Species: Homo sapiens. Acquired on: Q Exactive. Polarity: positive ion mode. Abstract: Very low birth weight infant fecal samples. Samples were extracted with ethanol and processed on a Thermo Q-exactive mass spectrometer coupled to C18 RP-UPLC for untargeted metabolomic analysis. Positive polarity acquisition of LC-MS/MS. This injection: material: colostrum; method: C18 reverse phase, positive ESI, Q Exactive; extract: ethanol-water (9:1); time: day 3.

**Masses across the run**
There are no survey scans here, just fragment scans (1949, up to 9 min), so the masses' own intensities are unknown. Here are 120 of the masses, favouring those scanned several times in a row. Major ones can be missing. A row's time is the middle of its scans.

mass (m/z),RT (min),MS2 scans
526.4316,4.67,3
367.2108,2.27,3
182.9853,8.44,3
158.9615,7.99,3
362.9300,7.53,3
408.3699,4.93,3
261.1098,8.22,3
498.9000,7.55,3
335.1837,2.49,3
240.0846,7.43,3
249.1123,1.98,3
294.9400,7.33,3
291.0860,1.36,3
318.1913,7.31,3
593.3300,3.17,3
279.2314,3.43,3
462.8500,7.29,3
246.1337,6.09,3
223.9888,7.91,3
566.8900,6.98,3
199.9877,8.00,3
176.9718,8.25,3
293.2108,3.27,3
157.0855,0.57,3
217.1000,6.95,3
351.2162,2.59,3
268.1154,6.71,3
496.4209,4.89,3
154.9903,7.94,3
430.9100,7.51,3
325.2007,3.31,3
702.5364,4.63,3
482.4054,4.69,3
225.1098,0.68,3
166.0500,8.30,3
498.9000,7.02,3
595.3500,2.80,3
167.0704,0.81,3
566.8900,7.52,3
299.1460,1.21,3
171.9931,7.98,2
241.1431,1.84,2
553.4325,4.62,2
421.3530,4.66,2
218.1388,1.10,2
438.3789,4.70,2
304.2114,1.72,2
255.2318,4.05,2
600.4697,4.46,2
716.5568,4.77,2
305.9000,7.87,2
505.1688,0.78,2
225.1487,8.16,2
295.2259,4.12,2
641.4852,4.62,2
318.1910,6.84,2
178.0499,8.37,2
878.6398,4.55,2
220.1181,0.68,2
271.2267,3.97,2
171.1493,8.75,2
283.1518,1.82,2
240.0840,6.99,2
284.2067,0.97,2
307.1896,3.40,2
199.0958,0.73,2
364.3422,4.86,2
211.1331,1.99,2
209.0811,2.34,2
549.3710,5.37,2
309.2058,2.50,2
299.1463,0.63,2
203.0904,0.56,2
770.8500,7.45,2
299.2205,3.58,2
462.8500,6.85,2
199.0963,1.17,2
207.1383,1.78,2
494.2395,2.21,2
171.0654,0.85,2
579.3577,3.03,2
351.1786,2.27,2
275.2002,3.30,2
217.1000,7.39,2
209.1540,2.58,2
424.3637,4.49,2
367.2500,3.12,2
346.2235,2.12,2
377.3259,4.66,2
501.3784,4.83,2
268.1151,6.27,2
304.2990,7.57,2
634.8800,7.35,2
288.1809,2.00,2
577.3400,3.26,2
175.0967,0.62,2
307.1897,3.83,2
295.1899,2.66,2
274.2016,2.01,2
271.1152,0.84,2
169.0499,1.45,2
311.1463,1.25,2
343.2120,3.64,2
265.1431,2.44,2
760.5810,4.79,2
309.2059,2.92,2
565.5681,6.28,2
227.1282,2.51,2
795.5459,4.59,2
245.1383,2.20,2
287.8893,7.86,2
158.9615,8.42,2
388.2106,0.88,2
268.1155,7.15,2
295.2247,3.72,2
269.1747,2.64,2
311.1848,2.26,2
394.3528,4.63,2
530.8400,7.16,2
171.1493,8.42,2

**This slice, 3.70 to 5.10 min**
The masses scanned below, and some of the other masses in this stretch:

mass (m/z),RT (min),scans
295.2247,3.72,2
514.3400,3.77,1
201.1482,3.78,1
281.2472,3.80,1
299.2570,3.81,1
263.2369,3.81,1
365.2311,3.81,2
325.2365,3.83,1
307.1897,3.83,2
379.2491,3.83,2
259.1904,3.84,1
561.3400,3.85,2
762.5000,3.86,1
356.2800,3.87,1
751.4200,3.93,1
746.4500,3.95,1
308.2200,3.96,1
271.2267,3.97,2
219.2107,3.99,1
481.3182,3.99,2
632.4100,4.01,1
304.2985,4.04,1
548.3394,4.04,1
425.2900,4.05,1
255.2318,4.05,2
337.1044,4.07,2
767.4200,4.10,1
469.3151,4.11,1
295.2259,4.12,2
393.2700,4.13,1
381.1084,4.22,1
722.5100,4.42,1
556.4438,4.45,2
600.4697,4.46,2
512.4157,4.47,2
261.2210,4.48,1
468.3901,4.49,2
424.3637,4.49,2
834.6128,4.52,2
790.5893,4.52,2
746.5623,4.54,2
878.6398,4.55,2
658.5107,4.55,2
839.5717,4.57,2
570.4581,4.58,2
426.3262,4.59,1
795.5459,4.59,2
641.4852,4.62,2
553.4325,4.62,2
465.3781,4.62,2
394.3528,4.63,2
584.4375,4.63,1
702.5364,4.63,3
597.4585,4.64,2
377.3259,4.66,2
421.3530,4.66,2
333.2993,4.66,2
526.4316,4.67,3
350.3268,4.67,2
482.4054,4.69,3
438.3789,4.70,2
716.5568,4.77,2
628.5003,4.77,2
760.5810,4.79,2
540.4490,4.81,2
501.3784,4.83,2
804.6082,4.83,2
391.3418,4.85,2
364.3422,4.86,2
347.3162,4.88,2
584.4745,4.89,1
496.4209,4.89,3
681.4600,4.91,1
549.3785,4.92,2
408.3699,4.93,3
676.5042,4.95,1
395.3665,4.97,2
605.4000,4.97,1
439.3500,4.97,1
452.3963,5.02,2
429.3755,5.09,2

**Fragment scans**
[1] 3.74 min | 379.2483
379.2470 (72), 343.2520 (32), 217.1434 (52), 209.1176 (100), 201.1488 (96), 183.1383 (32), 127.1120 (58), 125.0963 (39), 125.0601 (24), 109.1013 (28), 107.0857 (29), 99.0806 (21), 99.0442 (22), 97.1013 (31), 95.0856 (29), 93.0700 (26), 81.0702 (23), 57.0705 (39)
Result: Ion formula C22H35O5+; adduct and structure open.
Fragment ions: 57.0705 = C4H9+ | 81.0702 = C6H9+ | 93.0700 = C7H9+ | 95.0856 = C7H11+ | 97.1013 = C7H13+ | 99.0442 = C5H7O2+ | 99.0806 = C6H11O+ | 107.0857 = C8H11+ | 109.1013 = C8H13+ | 125.0601 = C7H9O2+ | 127.1120 = C8H15O+ | 183.1383 = C11H19O2+ (loss of C11H16O3) | 201.1488 = C11H21O3+ (loss of C11H14O2) | 209.1176 = C12H17O3+ (loss of C10H18O2) | 217.1434 = C11H21O4+ (loss of C11H14O) | 379.2470 = C22H35O5+ precursor

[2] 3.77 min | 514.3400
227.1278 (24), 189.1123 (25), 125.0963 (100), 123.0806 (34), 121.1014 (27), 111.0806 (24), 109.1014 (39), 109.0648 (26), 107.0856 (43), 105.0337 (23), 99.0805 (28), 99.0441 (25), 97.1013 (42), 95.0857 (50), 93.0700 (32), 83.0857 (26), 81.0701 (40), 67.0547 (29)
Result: C27H48NO8+; most likely C27H44O8 as [M+NH4]+. No structure assigned.
Fragment ions: 67.0547 = C5H7+ | 81.0701 = C6H9+ | 83.0857 = C6H11+ | 93.0700 = C7H9+ | 95.0857 = C7H11+ | 97.1013 = C7H13+ | 99.0441 = C5H7O2+ | 99.0805 = C6H11O+ | 105.0337 = C7H5O+ | 107.0856 = C8H11+ | 109.0648 = C7H9O+ | 109.1014 = C8H13+ | 111.0806 = C7H11O+ | 189.1123 = C9H17O4+ | 227.1278 = C12H19O4+

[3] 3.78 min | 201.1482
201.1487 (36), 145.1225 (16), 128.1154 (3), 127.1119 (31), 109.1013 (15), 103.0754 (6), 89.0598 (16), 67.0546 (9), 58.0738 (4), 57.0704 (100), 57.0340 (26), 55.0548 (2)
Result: Ion formula C11H21O3+; adduct and structure open.
Fragment ions: 57.0340 = C3H5O+ (loss of C8H16O2) | 57.0704 = C4H9+ (loss of C7H12O3) | 67.0546 = C5H7+ (loss of C6H14O3) | 103.0754 = C5H11O2+ (loss of C6H10O) | 109.1013 = C8H13+ (loss of C3H8O3) | 127.1119 = C8H15O+ (loss of C3H6O2) | 145.1225 = C8H17O2+ (loss of C3H4O) | 201.1487 = C11H21O3+ precursor

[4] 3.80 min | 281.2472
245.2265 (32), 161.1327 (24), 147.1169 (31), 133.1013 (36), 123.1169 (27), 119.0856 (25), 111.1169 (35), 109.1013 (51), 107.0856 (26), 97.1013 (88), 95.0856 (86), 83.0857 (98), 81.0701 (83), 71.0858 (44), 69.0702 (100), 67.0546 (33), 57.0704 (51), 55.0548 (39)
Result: Ion formula C18H33O2+; adduct and structure open. Class: Fatty Acyls.
Fragment ions: 55.0548 = C4H7+ | 57.0704 = C4H9+ | 67.0546 = C5H7+ | 69.0702 = C5H9+ | 71.0858 = C5H11+ | 81.0701 = C6H9+ | 83.0857 = C6H11+ (loss of C12H22O2) | 95.0856 = C7H11+ (loss of C11H22O2) | 97.1013 = C7H13+ (loss of C11H20O2) | 107.0856 = C8H11+ (loss of C10H22O2) | 109.1013 = C8H13+ (loss of C10H20O2) | 111.1169 = C8H15+ (loss of C10H18O2) | 119.0856 = C9H11+ | 123.1169 = C9H15+ (loss of C9H18O2) | 147.1169 = C11H15+ | 245.2265 = C18H29+ (loss of 2 H2O)

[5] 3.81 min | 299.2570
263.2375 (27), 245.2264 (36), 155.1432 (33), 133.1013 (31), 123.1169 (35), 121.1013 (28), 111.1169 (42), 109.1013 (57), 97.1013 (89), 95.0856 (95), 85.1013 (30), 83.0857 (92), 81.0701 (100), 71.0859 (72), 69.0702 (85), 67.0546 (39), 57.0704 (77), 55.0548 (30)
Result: Ion formula C18H35O3+; adduct and structure open.
Fragment ions: 55.0548 = C4H7+ | 57.0704 = C4H9+ | 67.0546 = C5H7+ | 69.0702 = C5H9+ | 71.0859 = C5H11+ | 81.0701 = C6H9+ | 83.0857 = C6H11+ | 85.1013 = C6H13+ | 95.0856 = C7H11+ | 97.1013 = C7H13+ | 109.1013 = C8H13+ (loss of C10H22O3) | 111.1169 = C8H15+ (loss of C10H20O3) | 123.1169 = C9H15+ (loss of C9H20O3) | 155.1432 = C10H19O+ (loss of C8H16O2) | 245.2264 = C18H29+ (loss of 3 H2O) | 263.2375 = C18H31O+ (loss of 2 H2O)

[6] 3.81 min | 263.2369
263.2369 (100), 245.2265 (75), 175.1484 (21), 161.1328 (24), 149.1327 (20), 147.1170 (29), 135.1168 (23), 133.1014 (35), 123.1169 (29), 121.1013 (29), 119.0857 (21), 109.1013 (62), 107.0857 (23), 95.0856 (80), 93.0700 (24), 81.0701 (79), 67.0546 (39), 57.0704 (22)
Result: Ion formula C18H31O+; adduct and structure open. Class: Fatty Acyls.
Fragment ions: 57.0704 = C4H9+ | 67.0546 = C5H7+ (loss of C13H24O) | 81.0701 = C6H9+ (loss of C12H22O) | 93.0700 = C7H9+ (loss of C11H22O) | 95.0856 = C7H11+ (loss of C11H20O) | 107.0857 = C8H11+ (loss of C10H20O) | 109.1013 = C8H13+ (loss of C10H18O) | 119.0857 = C9H11+ (loss of C9H20O) | 123.1169 = C9H15+ (loss of C9H16O) | 135.1168 = C10H15+ (loss of C8H16O) | 147.1170 = C11H15+ (loss of C7H16O) | 149.1327 = C11H17+ (loss of C7H14O) | 161.1328 = C12H17+ (loss of C6H14O) | 175.1484 = C13H19+ (loss of C5H12O) | 245.2265 = C18H29+ (loss of H2O) | 263.2369 = C18H31O+ precursor

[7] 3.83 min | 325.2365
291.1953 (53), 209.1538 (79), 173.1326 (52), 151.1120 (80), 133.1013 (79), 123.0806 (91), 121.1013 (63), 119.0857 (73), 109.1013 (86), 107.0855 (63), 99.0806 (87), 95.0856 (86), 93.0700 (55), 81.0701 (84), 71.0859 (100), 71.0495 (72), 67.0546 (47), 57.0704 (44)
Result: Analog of FA 18:3;O; mass difference +30.0106, +CH2O. Ion C19H33O4+, neutral C19H32O4. The scaffold is a hypothesis.
Fragment ions: 57.0704 = C4H9+ | 67.0546 = C5H7+ | 71.0495 = C4H7O+ | 71.0859 = C5H11+ | 81.0701 = C6H9+ | 93.0700 = C7H9+ | 95.0856 = C7H11+ | 99.0806 = C6H11O+ | 107.0855 = C8H11+ | 109.1013 = C8H13+ | 119.0857 = C9H11+ | 151.1120 = C10H15O+ (loss of C9H18O3) | 209.1538 = C13H21O2+ (loss of C6H12O2)

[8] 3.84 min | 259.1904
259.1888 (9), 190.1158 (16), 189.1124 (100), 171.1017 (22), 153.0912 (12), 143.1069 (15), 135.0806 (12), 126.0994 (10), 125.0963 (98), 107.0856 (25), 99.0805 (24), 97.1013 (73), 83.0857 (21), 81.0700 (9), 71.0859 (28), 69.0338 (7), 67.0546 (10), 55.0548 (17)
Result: C14H27O4+; most likely C14H26O4 as [M+H]+. No structure assigned. Class: Fatty Acyls.
Candidates for C14H26O4 [M+H]+, with the chance of each: 9-(3-methylbutoxy)-9-oxononanoic acid, CC(C)CCOC(=O)CCCCCCCC(=O)O, p=34% | 9-oxo-9-pentoxynonanoic acid, CCCCCOC(=O)CCCCCCCC(=O)O, p=14% | 8-hexanoyloxyoctanoic acid, CCCCCC(=O)OCCCCCCCC(=O)O (in silico), p=4% | other, p=48%
Fragment ions: 55.0548 = C4H7+ | 67.0546 = C5H7+ (loss of C9H20O4) | 69.0338 = C4H5O+ (loss of C10H22O3) | 71.0859 = C5H11+ (loss of C9H16O4) | 81.0700 = C6H9+ (loss of C8H18O4) | 83.0857 = C6H11+ (loss of C8H16O4) | 97.1013 = C7H13+ (loss of C7H14O4) | 99.0805 = C6H11O+ (loss of C8H16O3) | 107.0856 = C8H11+ | 143.1069 = C8H15O2+ (loss of C6H12O2) | 171.1017 = C9H15O3+ (loss of C5H12O) | 189.1124 = C9H17O4+ (loss of C5H10) | 259.1888 = C14H27O4+ precursor

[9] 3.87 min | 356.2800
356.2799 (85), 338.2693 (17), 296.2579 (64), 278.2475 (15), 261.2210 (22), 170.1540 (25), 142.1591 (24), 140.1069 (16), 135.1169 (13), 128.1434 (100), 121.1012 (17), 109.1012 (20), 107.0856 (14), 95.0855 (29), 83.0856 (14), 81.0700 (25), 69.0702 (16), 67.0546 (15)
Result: C20H38NO4+; most likely C20H37NO4 as [M+H]+. No structure assigned.
Fragment ions: 67.0546 = C5H7+ | 69.0702 = C5H9+ | 81.0700 = C6H9+ | 83.0856 = C6H11+ | 95.0855 = C7H11+ | 107.0856 = C8H11+ | 109.1012 = C8H13+ | 128.1434 = C8H18N+ | 135.1169 = C10H15+ | 140.1069 = C8H14NO+ | 142.1591 = C9H20N+ | 170.1540 = C10H20NO+ (loss of C10H18O3) | 261.2210 = C18H29O+ | 278.2475 = C18H32NO+ (loss of C2H6O3) | 296.2579 = C18H34NO2+ (loss of C2H4O2) | 338.2693 = C20H36NO3+ (loss of H2O) | 356.2799 = C20H38NO4+ precursor

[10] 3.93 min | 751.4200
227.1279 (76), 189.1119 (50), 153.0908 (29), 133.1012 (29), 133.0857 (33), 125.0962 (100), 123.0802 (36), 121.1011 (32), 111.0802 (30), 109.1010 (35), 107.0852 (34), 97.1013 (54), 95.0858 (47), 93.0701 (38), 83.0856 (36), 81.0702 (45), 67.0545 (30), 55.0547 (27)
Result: Small ions: 109.1010 C8H13+, 107.0852 C8H11+, 97.1013 C7H13+, 95.0858 C7H11+, 93.0701 C7H9+, 83.0856 C6H11+, 81.0702 C6H9+, 67.0545 C5H7+, 55.0547 C4H7+.

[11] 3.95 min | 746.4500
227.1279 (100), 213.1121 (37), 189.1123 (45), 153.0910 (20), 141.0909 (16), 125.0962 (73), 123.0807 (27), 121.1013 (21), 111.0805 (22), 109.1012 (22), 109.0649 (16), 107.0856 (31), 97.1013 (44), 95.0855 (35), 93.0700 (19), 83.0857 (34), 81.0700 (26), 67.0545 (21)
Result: Small ions: 109.1012 C8H13+, 107.0856 C8H11+, 97.1013 C7H13+, 95.0855 C7H11+, 93.0700 C7H9+, 83.0857 C6H11+, 81.0700 C6H9+, 67.0545 C5H7+. Tentative formulas, best first: C41H64NO11+, score 0.09.

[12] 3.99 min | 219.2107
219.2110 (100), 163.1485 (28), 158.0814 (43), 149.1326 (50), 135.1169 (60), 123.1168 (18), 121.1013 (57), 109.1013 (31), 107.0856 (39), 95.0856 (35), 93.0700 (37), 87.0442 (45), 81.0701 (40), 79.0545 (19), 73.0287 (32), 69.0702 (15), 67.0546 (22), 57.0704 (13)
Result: Ion formula C16H27+; adduct and structure open.
Fragment ions: 57.0704 = C4H9+ (loss of C12H18) | 67.0546 = C5H7+ (loss of C11H20) | 69.0702 = C5H9+ (loss of C11H18) | 79.0545 = C6H7+ (loss of C10H20) | 81.0701 = C6H9+ (loss of C10H18) | 93.0700 = C7H9+ (loss of C9H18) | 95.0856 = C7H11+ (loss of C9H16) | 107.0856 = C8H11+ (loss of C8H16) | 109.1013 = C8H13+ (loss of C8H14) | 123.1168 = C9H15+ (loss of C7H12) | 135.1169 = C10H15+ (loss of C6H12) | 149.1326 = C11H17+ (loss of C5H10) | 163.1485 = C12H19+ (loss of C4H8) | 219.2110 = C16H27+ precursor

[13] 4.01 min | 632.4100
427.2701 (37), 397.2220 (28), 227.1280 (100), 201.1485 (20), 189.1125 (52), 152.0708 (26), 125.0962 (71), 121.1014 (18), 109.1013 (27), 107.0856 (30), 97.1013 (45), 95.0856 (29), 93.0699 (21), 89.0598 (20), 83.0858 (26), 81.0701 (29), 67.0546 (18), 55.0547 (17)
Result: Small ions: 109.1013 C8H13+, 107.0856 C8H11+, 97.1013 C7H13+, 95.0856 C7H11+, 93.0699 C7H9+, 89.0598 C4H9O2+, 83.0858 C6H11+, 81.0701 C6H9+, 67.0546 C5H7+, 55.0547 C4H7+. Commonly read as 89.0598 (polyethylene glycol unit), though other structures fit.

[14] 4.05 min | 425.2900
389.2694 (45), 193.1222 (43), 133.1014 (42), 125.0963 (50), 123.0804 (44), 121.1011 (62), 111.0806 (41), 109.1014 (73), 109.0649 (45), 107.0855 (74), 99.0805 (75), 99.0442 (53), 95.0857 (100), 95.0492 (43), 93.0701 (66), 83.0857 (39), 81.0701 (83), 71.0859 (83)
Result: C24H41O6+; most likely C24H40O6 as [M+H]+. No structure assigned.
Fragment ions: 71.0859 = C5H11+ | 81.0701 = C6H9+ | 83.0857 = C6H11+ | 93.0701 = C7H9+ | 95.0492 = C6H7O+ | 95.0857 = C7H11+ | 99.0442 = C5H7O2+ | 99.0805 = C6H11O+ | 107.0855 = C8H11+ | 109.0649 = C7H9O+ | 109.1014 = C8H13+ | 111.0806 = C7H11O+ | 193.1222 = C12H17O2+ | 389.2694 = C24H37O4+ (loss of 2 H2O)

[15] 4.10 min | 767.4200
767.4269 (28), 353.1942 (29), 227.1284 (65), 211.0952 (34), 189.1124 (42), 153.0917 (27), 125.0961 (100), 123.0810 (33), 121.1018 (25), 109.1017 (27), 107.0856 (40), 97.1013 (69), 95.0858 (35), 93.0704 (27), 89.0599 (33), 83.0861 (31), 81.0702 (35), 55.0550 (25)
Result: C38H64NaO14+; most likely C38H64O14 as [M+Na]+. No structure assigned. Another ion of the same compound would help confirm this.
Fragment ions: 55.0550 = C4H7+ | 81.0702 = C6H9+ | 83.0861 = C6H11+ | 89.0599 = C4H9O2+ | 93.0704 = C7H9+ | 95.0858 = C7H11+ | 97.1013 = C7H13+ | 107.0856 = C8H11+ | 109.1017 = C8H13+ | 153.0917 = C9H13O2+ | 189.1124 = C9H17O4+ | 211.0952 = C9H16NaO4+ | 227.1284 = C12H19O4+ | 767.4269 = C38H64NaO14+ precursor

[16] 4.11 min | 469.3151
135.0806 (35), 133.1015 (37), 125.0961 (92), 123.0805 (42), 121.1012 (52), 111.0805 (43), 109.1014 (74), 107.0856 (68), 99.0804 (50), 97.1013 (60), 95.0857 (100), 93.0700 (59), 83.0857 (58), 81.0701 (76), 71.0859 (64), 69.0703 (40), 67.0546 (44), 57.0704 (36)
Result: Best ion formula, uncertain: C26H45O7+. Possibly formed in the source.
Fragment ions: 57.0704 = C4H9+ | 67.0546 = C5H7+ | 69.0703 = C5H9+ | 71.0859 = C5H11+ | 81.0701 = C6H9+ | 83.0857 = C6H11+ | 93.0700 = C7H9+ | 95.0857 = C7H11+ | 97.1013 = C7H13+ | 99.0804 = C6H11O+ | 107.0856 = C8H11+ | 109.1014 = C8H13+ | 111.0805 = C7H11O+

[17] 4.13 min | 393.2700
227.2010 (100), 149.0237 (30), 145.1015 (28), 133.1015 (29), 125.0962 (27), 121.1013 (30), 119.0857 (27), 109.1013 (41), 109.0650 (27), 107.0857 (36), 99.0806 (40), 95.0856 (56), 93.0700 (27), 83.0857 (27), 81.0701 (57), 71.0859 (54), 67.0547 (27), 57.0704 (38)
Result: Small ions: 145.1015 C11H13+, 119.0857 C9H11+, 109.1013 C8H13+, 107.0857 C8H11+, 95.0856 C7H11+, 93.0700 C7H9+, 83.0857 C6H11+, 81.0701 C6H9+, 71.0859 C5H11+, 67.0547 C5H7+, 57.0704 C4H9+. Tentative formulas, best first: C17H37N4O6+, score 0.15.

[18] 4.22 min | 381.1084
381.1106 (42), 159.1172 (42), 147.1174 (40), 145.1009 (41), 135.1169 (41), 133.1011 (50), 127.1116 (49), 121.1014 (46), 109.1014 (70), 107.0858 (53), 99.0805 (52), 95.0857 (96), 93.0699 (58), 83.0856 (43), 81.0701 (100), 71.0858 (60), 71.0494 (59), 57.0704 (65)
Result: Ion C20H22KO5+; neutral C20H22O5, RDBE 10; structure open.
Fragment ions: 57.0704 = C4H9+ | 71.0494 = C4H7O+ | 71.0858 = C5H11+ | 81.0701 = C6H9+ | 83.0856 = C6H11+ | 93.0699 = C7H9+ | 95.0857 = C7H11+ | 99.0805 = C6H11O+ | 107.0858 = C8H11+ | 109.1014 = C8H13+ | 127.1116 = C8H15O+ | 135.1169 = C10H15+ | 145.1009 = C11H13+ | 147.1174 = C11H15+ | 159.1172 = C12H15+ | 381.1106 = C20H22KO5+ precursor

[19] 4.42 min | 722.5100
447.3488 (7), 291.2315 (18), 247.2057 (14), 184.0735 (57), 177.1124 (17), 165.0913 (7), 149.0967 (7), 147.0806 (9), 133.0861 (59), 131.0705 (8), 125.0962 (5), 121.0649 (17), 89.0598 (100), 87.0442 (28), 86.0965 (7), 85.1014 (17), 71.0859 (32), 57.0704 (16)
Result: The ion is best explained as C41H73NO7P+.
Fragment ions: 57.0704 = C4H9+ | 71.0859 = C5H11+ | 85.1014 = C6H13+ | 86.0965 = C5H12N+ | 87.0442 = C4H7O2+ | 121.0649 = C8H9O+ | 131.0705 = C6H11O3+ | 147.0806 = C10H11O+ | 165.0913 = C10H13O2+ | 184.0735 = C5H15NO4P+ | 247.2057 = C17H27O+ | 291.2315 = C19H31O2+ | 447.3488 = C28H47O4+

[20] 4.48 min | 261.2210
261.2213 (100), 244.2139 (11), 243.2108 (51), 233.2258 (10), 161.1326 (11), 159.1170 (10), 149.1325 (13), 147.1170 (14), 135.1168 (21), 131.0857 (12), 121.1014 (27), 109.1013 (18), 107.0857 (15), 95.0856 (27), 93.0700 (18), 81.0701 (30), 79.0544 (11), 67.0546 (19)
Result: A weak lead: FA 18:3, C18H30O2, [M+H-H2O]+.
Fragment ions: 67.0546 = C5H7+ (loss of C13H22O) | 79.0544 = C6H7+ (loss of C12H22O) | 81.0701 = C6H9+ (loss of C12H20O) | 93.0700 = C7H9+ (loss of C11H20O) | 95.0856 = C7H11+ (loss of C11H18O) | 107.0857 = C8H11+ (loss of C10H18O) | 109.1013 = C8H13+ (loss of C10H16O) | 131.0857 = C10H11+ (loss of C8H18O) | 135.1168 = C10H15+ (loss of C8H14O) | 147.1170 = C11H15+ (loss of C7H14O) | 149.1325 = C11H17+ (loss of C7H12O) | 159.1170 = C12H15+ (loss of C6H14O) | 161.1326 = C12H17+ (loss of C6H12O) | 233.2258 = C17H29+ (loss of CO) | 243.2108 = C18H27+ (loss of H2O) | 261.2213 = C18H29O+ precursor

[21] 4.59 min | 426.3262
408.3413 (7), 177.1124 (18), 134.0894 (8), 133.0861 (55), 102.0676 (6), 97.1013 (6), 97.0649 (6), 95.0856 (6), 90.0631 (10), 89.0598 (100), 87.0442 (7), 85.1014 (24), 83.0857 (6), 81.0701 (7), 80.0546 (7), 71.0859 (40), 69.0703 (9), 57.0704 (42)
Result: Small ions: 97.1013 C7H13+, 95.0856 C7H11+, 89.0598 C4H9O2+, 87.0442 C4H7O2+, 85.1014 C6H13+, 83.0857 C6H11+, 81.0701 C6H9+, 71.0859 C5H11+, 69.0703 C5H9+, 57.0704 C4H9+. Commonly read as 89.0598 (polyethylene glycol unit), though other structures fit.

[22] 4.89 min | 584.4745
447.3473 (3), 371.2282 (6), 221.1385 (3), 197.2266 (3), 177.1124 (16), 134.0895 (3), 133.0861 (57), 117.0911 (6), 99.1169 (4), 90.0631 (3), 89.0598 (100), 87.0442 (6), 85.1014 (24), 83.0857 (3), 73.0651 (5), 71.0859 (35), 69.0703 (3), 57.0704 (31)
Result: [M+NH4]+ of C30H62O9; a weak lead is CCCCCCCCCCCCCCOCCOCCOCCOCCOCCOCCOCCOCCO or something close to it. Class: Organooxygen compounds.
Fragment ions: 57.0704 = C4H9+ | 71.0859 = C5H11+ | 73.0651 = C4H9O+ | 85.1014 = C6H13+ | 87.0442 = C4H7O2+ | 89.0598 = C4H9O2+ | 117.0911 = C6H13O2+ | 177.1124 = C8H17O4+ | 371.2282 = C16H35O9+

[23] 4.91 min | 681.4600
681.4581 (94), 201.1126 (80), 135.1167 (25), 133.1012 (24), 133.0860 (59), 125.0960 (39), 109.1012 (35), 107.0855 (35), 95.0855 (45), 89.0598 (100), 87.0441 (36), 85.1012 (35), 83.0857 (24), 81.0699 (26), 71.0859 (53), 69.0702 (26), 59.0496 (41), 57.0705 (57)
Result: Best ion formula, uncertain: C36H66NaO10+. Another ion of the same compound would help confirm this.
Fragment ions: 57.0705 = C4H9+ | 59.0496 = C3H7O+ | 69.0702 = C5H9+ | 71.0859 = C5H11+ | 81.0699 = C6H9+ | 83.0857 = C6H11+ | 85.1012 = C6H13+ | 87.0441 = C4H7O2+ | 95.0855 = C7H11+ | 107.0855 = C8H11+ | 109.1012 = C8H13+ | 135.1167 = C10H15+ | 201.1126 = C10H17O4+ | 681.4581 = C36H66NaO10+ precursor

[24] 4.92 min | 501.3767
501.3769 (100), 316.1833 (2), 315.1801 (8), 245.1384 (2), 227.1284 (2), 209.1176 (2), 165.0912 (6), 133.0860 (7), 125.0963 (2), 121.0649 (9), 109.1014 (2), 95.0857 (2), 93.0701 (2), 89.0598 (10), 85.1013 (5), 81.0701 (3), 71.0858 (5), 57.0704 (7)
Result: [M+Na]+ of C26H54O7; a weak lead is 3,6,9,12,15,18-Hexaoxadotriacontan-1-ol, CCCCCCCCCCCCCCOCCOCCOCCOCCOCCOCCO or something close to it. Class: Organooxygen compounds. Another ion of the same compound would help confirm this.
Fragment ions: 57.0704 = C4H9+ | 71.0858 = C5H11+ | 81.0701 = C6H9+ | 85.1013 = C6H13+ | 93.0701 = C7H9+ | 95.0857 = C7H11+ | 109.1014 = C8H13+ | 121.0649 = C8H9O+ | 165.0912 = C10H13O2+ | 209.1176 = C12H17O3+ | 227.1284 = C12H19O4+ | 245.1384 = C12H21O5+ | 315.1801 = C14H28NaO6+ (loss of C12H26O) | 501.3769 = C26H54NaO7+ precursor

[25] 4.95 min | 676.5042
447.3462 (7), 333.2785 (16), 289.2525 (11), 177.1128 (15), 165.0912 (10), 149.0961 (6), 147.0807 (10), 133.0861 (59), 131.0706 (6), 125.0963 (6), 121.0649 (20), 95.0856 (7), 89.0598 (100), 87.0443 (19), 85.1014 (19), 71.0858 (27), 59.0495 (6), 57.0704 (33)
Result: [M+NH4]+ of C36H66O10; a weak lead is CCCCCCCCCCCCc1ccc(OCCOCCOCCOCCOCCOCCOCCOCCOCCO)cc1 or something close to it.
Candidates for C36H66O10 [M+NH4]+, with the chance of each: CCCCCCCCCCCCc1ccc(OCCOCCOCCOCCOCCOCCOCCOCCOCCO)cc1, p=31% | other, p=69%
Fragment ions: 57.0704 = C4H9+ | 59.0495 = C3H7O+ | 71.0858 = C5H11+ | 85.1014 = C6H13+ | 87.0443 = C4H7O2+ | 95.0856 = C7H11+ | 121.0649 = C8H9O+ | 131.0706 = C6H11O3+ | 147.0807 = C10H11O+ | 165.0912 = C10H13O2+ | 289.2525 = C20H33O+ | 333.2785 = C22H37O2+

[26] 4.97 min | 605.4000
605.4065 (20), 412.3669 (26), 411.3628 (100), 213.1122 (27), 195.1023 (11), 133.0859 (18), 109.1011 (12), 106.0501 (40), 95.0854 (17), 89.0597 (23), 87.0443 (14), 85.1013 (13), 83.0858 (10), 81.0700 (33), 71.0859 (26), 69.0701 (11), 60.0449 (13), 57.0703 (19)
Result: Comes out with scan 22, and the two masses fit one molecule, C30H62O9, as [M+NH4]+ there and [M+K]+ here. Without that clue: Small ions: 109.1011 C8H13+, 106.0501 C3H8NO3+, 95.0854 C7H11+, 89.0597 C4H9O2+, 87.0443 C4H7O2+, 85.1013 C6H13+, 83.0858 C6H11+, 81.0700 C6H9+, 71.0859 C5H11+, 69.0701 C5H9+, 60.0449 C2H6NO+, 57.0703 C4H9+. Commonly read as 89.0597 (polyethylene glycol unit), though other structures fit.

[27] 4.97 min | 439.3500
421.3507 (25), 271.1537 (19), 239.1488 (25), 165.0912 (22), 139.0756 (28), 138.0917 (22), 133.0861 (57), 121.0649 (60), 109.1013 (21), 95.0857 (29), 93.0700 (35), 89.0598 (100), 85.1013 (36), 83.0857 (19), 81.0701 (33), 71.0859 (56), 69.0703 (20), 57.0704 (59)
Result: Small ions: 109.1013 C8H13+, 95.0857 C7H11+, 93.0700 C7H9+, 89.0598 C4H9O2+, 85.1013 C6H13+, 83.0857 C6H11+, 81.0701 C6H9+, 71.0859 C5H11+, 69.0703 C5H9+, 57.0704 C4H9+. Commonly read as 89.0598 (polyethylene glycol unit), though other structures fit.

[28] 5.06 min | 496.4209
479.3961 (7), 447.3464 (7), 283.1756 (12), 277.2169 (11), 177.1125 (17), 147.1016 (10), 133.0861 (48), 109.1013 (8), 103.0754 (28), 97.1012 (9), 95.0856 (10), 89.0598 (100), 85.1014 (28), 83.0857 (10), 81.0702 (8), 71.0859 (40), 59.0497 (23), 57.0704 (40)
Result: Elutes with scan 24, and together they fit one molecule, C26H54O7, as [M+Na]+ there and [M+NH4]+ here. That would make the ion C26H58NO7+.
Candidates for C26H54O7 [M+NH4]+, with the chance of each: 3,6,9,12,15,18-Hexaoxadotriacontan-1-ol, CCCCCCCCCCCCCCOCCOCCOCCOCCOCCOCCO, p=6% | CCCCCCCCCCCCCOCCOCCOCCOCCOCCOCCOC, p=4% | other, p=90%
Fragment ions: 57.0704 = C4H9+ | 59.0497 = C3H7O+ | 71.0859 = C5H11+ | 81.0702 = C6H9+ | 83.0857 = C6H11+ | 85.1014 = C6H13+ | 95.0856 = C7H11+ | 97.1012 = C7H13+ | 103.0754 = C5H11O2+ | 109.1013 = C8H13+ | 147.1016 = C7H15O3+ | 283.1756 = C12H27O7+ | 479.3961 = C26H55O7+ (loss of NH3)

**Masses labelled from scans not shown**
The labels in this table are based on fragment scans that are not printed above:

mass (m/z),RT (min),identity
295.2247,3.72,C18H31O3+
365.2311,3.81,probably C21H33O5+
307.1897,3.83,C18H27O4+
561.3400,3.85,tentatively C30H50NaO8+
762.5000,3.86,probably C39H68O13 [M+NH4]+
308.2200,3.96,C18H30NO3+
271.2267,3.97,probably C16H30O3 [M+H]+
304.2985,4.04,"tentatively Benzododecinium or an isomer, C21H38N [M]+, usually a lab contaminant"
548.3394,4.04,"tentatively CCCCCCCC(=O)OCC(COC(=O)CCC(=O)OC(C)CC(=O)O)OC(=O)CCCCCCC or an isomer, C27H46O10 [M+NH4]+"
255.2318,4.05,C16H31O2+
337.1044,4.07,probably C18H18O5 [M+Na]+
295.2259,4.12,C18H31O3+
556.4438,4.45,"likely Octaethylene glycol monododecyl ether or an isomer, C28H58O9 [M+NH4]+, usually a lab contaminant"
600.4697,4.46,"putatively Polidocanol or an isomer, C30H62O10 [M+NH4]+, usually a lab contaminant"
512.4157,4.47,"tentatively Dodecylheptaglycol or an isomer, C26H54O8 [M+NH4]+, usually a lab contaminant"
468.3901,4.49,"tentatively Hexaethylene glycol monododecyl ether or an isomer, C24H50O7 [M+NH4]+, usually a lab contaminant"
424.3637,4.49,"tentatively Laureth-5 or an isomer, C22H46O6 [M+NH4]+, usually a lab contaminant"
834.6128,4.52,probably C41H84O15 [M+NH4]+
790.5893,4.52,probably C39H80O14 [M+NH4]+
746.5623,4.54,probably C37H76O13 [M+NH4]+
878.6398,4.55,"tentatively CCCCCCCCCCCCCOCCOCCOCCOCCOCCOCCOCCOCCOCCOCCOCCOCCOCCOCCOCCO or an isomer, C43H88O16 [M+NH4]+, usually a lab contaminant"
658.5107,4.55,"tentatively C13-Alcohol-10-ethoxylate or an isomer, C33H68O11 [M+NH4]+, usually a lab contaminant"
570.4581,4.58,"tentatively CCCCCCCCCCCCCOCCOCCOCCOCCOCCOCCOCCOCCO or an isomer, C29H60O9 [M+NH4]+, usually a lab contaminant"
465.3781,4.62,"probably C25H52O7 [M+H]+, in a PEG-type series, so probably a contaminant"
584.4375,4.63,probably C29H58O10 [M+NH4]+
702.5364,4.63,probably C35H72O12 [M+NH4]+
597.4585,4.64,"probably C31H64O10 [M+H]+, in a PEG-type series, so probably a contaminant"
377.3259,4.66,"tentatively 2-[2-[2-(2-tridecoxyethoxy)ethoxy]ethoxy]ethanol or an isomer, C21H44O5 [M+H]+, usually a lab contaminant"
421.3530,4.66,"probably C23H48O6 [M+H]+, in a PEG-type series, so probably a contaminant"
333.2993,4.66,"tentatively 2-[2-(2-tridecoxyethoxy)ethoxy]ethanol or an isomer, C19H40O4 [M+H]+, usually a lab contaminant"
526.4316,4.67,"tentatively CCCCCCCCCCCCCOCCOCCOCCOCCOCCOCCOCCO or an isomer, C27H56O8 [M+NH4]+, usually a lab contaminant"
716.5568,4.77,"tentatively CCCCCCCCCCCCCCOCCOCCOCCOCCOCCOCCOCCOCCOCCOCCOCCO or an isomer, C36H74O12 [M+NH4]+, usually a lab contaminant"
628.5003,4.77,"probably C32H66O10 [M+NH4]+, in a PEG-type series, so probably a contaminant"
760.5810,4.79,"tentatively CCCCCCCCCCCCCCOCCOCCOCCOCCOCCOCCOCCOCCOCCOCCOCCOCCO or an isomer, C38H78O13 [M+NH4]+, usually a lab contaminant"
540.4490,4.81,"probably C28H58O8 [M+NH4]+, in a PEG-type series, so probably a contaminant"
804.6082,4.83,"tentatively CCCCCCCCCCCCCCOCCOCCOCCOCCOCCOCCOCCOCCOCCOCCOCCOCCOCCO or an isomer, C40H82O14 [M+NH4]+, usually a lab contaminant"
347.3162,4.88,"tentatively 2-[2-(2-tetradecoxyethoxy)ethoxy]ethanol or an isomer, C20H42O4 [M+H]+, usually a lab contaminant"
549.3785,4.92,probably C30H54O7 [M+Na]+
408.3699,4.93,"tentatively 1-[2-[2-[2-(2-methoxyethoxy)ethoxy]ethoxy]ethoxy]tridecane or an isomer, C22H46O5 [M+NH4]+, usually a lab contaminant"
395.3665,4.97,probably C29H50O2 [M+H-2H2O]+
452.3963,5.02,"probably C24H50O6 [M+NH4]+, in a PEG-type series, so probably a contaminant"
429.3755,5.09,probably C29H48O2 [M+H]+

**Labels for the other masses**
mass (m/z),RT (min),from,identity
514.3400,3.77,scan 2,probably C27H44O8 [M+NH4]+
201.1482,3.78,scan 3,C11H21O3+
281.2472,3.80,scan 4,C18H33O2+
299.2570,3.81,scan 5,C18H35O3+
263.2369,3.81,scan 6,C18H31O+
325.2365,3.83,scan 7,C19H33O4+
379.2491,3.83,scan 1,C22H35O5+
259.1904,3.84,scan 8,probably C14H26O4 [M+H]+
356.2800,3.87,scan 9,probably C20H37NO4 [M+H]+
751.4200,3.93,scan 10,unassigned
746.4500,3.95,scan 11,unassigned
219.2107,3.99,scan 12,C16H27+
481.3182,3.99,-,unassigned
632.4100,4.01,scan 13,unassigned
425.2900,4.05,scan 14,probably C24H40O6 [M+H]+
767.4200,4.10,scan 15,probably C38H64O14 [M+Na]+
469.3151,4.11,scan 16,tentatively C26H45O7+
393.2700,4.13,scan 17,unassigned
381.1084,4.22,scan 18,C20H22KO5+
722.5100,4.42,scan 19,C41H73NO7P+
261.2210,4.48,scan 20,"tentatively FA 18:3, C18H30O2 [M+H-H2O]+"
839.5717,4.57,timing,probably [M+Na]+ of the molecule that gives 834.6128 (C41H84O15)
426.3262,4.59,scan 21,unassigned
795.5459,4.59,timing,probably [M+Na]+ of the molecule that gives 790.5893 (C39H80O14)
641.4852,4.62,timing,"probably [M+H]+ of the molecule that gives 658.5107 (tentatively C13-Alcohol-10-ethoxylate or an isomer), usually a lab contaminant"
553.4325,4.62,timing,"probably [M+H]+ of the molecule that gives 570.4581 (tentatively CCCCCCCCCCCCCOCCOCCOCCOCCOCCOCCOCCOCCO or an isomer), usually a lab contaminant"
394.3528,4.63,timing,"probably [M+NH4]+ of the molecule that gives 377.3259 (C21H44O5), usually a lab contaminant"
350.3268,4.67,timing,"probably [M+NH4]+ of the molecule that gives 333.2993 (tentatively 2-[2-(2-tridecoxyethoxy)ethoxy]ethanol or an isomer), usually a lab contaminant"
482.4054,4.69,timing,"probably [M+NH4]+ of the molecule that gives 465.3781 (C25H52O7), in a PEG-type series, so probably a contaminant"
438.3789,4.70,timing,"probably [M+NH4]+ of the molecule that gives 421.3530 (C23H48O6), in a PEG-type series, so probably a contaminant"
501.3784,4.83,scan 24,"tentatively 3,6,9,12,15,18-Hexaoxadotriacontan-1-ol or an isomer, C26H54O7 [M+Na]+, usually a lab contaminant"
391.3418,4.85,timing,"probably [M+H]+ of the molecule that gives 408.3699 (C22H46O5), usually a lab contaminant"
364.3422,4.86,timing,"probably [M+NH4]+ of the molecule that gives 347.3162 (tentatively 2-[2-(2-tetradecoxyethoxy)ethoxy]ethanol or an isomer), usually a lab contaminant"
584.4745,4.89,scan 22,"tentatively CCCCCCCCCCCCCCOCCOCCOCCOCCOCCOCCOCCOCCO or an isomer, C30H62O9 [M+NH4]+, usually a lab contaminant"
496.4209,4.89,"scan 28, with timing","probably [M+NH4]+ of the molecule that gives 501.3784 (tentatively 3,6,9,12,15,18-Hexaoxadotriacontan-1-ol or an isomer), usually a lab contaminant"
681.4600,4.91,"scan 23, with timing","probably [M+Na]+ of the molecule that gives 676.5042 (C36H66O10), usually a lab contaminant"
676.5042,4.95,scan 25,"tentatively CCCCCCCCCCCCc1ccc(OCCOCCOCCOCCOCCOCCOCCOCCOCCO)cc1 or an isomer, C36H66O10 [M+NH4]+, usually a lab contaminant"
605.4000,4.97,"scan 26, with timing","probably [M+K]+ of the molecule that gives 584.4745 (tentatively CCCCCCCCCCCCCCOCCOCCOCCOCCOCCOCCOCCOCCO or an isomer), usually a lab contaminant"
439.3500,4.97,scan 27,unassigned

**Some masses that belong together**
- At 4.52 min, 2 masses probably come from one molecule, C41H84O15: 834.6128 [M+NH4]+ and 839.5717 [M+Na]+.
- At 4.52 min, 2 masses probably come from one molecule, C39H80O14: 790.5893 [M+NH4]+ and 795.5459 [M+Na]+.
- At 4.55 min, 2 masses probably come from one molecule, tentatively C13-Alcohol-10-ethoxylate or an isomer (C33H68O11), usually a lab contaminant: 658.5107 [M+NH4]+ and 641.4852 [M+H]+.
- At 4.58 min, 2 masses probably come from one molecule, tentatively CCCCCCCCCCCCCOCCOCCOCCOCCOCCOCCOCCOCCO or an isomer (C29H60O9), usually a lab contaminant: 570.4581 [M+NH4]+ and 553.4325 [M+H]+.
- At 4.62 min, 2 masses probably come from one molecule, C25H52O7, in a PEG-type series, so probably a contaminant: 465.3781 [M+H]+ and 482.4054 [M+NH4]+.
- At 4.66 min, 2 masses probably come from one molecule, tentatively 2-[2-[2-(2-tridecoxyethoxy)ethoxy]ethoxy]ethanol or an isomer (C21H44O5), usually a lab contaminant: 377.3259 [M+H]+ and 394.3528 [M+NH4]+.
- At 4.66 min, 2 masses probably come from one molecule, C23H48O6, in a PEG-type series, so probably a contaminant: 421.3530 [M+H]+ and 438.3789 [M+NH4]+.
- At 4.66 min, 2 masses probably come from one molecule, tentatively 2-[2-(2-tridecoxyethoxy)ethoxy]ethanol or an isomer (C19H40O4), usually a lab contaminant: 333.2993 [M+H]+ and 350.3268 [M+NH4]+.
- At 4.83 min, 2 masses probably come from one molecule, tentatively 3,6,9,12,15,18-Hexaoxadotriacontan-1-ol or an isomer (C26H54O7), usually a lab contaminant: 501.3784 [M+Na]+ and 496.4209 [M+NH4]+.
- At 4.88 min, 2 masses probably come from one molecule, tentatively 2-[2-(2-tetradecoxyethoxy)ethoxy]ethanol or an isomer (C20H42O4), usually a lab contaminant: 347.3162 [M+H]+ and 364.3422 [M+NH4]+.
- At 4.89 min, 2 masses probably come from one molecule, tentatively CCCCCCCCCCCCCCOCCOCCOCCOCCOCCOCCOCCOCCO or an isomer (C30H62O9), usually a lab contaminant: 584.4745 [M+NH4]+ and 605.4000 [M+K]+.
- At 4.93 min, 2 masses probably come from one molecule, tentatively 1-[2-[2-[2-(2-methoxyethoxy)ethoxy]ethoxy]ethoxy]tridecane or an isomer (C22H46O5), usually a lab contaminant: 408.3699 [M+NH4]+ and 391.3418 [M+H]+.
- At 4.95 min, 2 masses probably come from one molecule, tentatively CCCCCCCCCCCCc1ccc(OCCOCCOCCOCCOCCOCCOCCOCCOCCO)cc1 or an isomer (C36H66O10), usually a lab contaminant: 676.5042 [M+NH4]+ and 681.4600 [M+Na]+.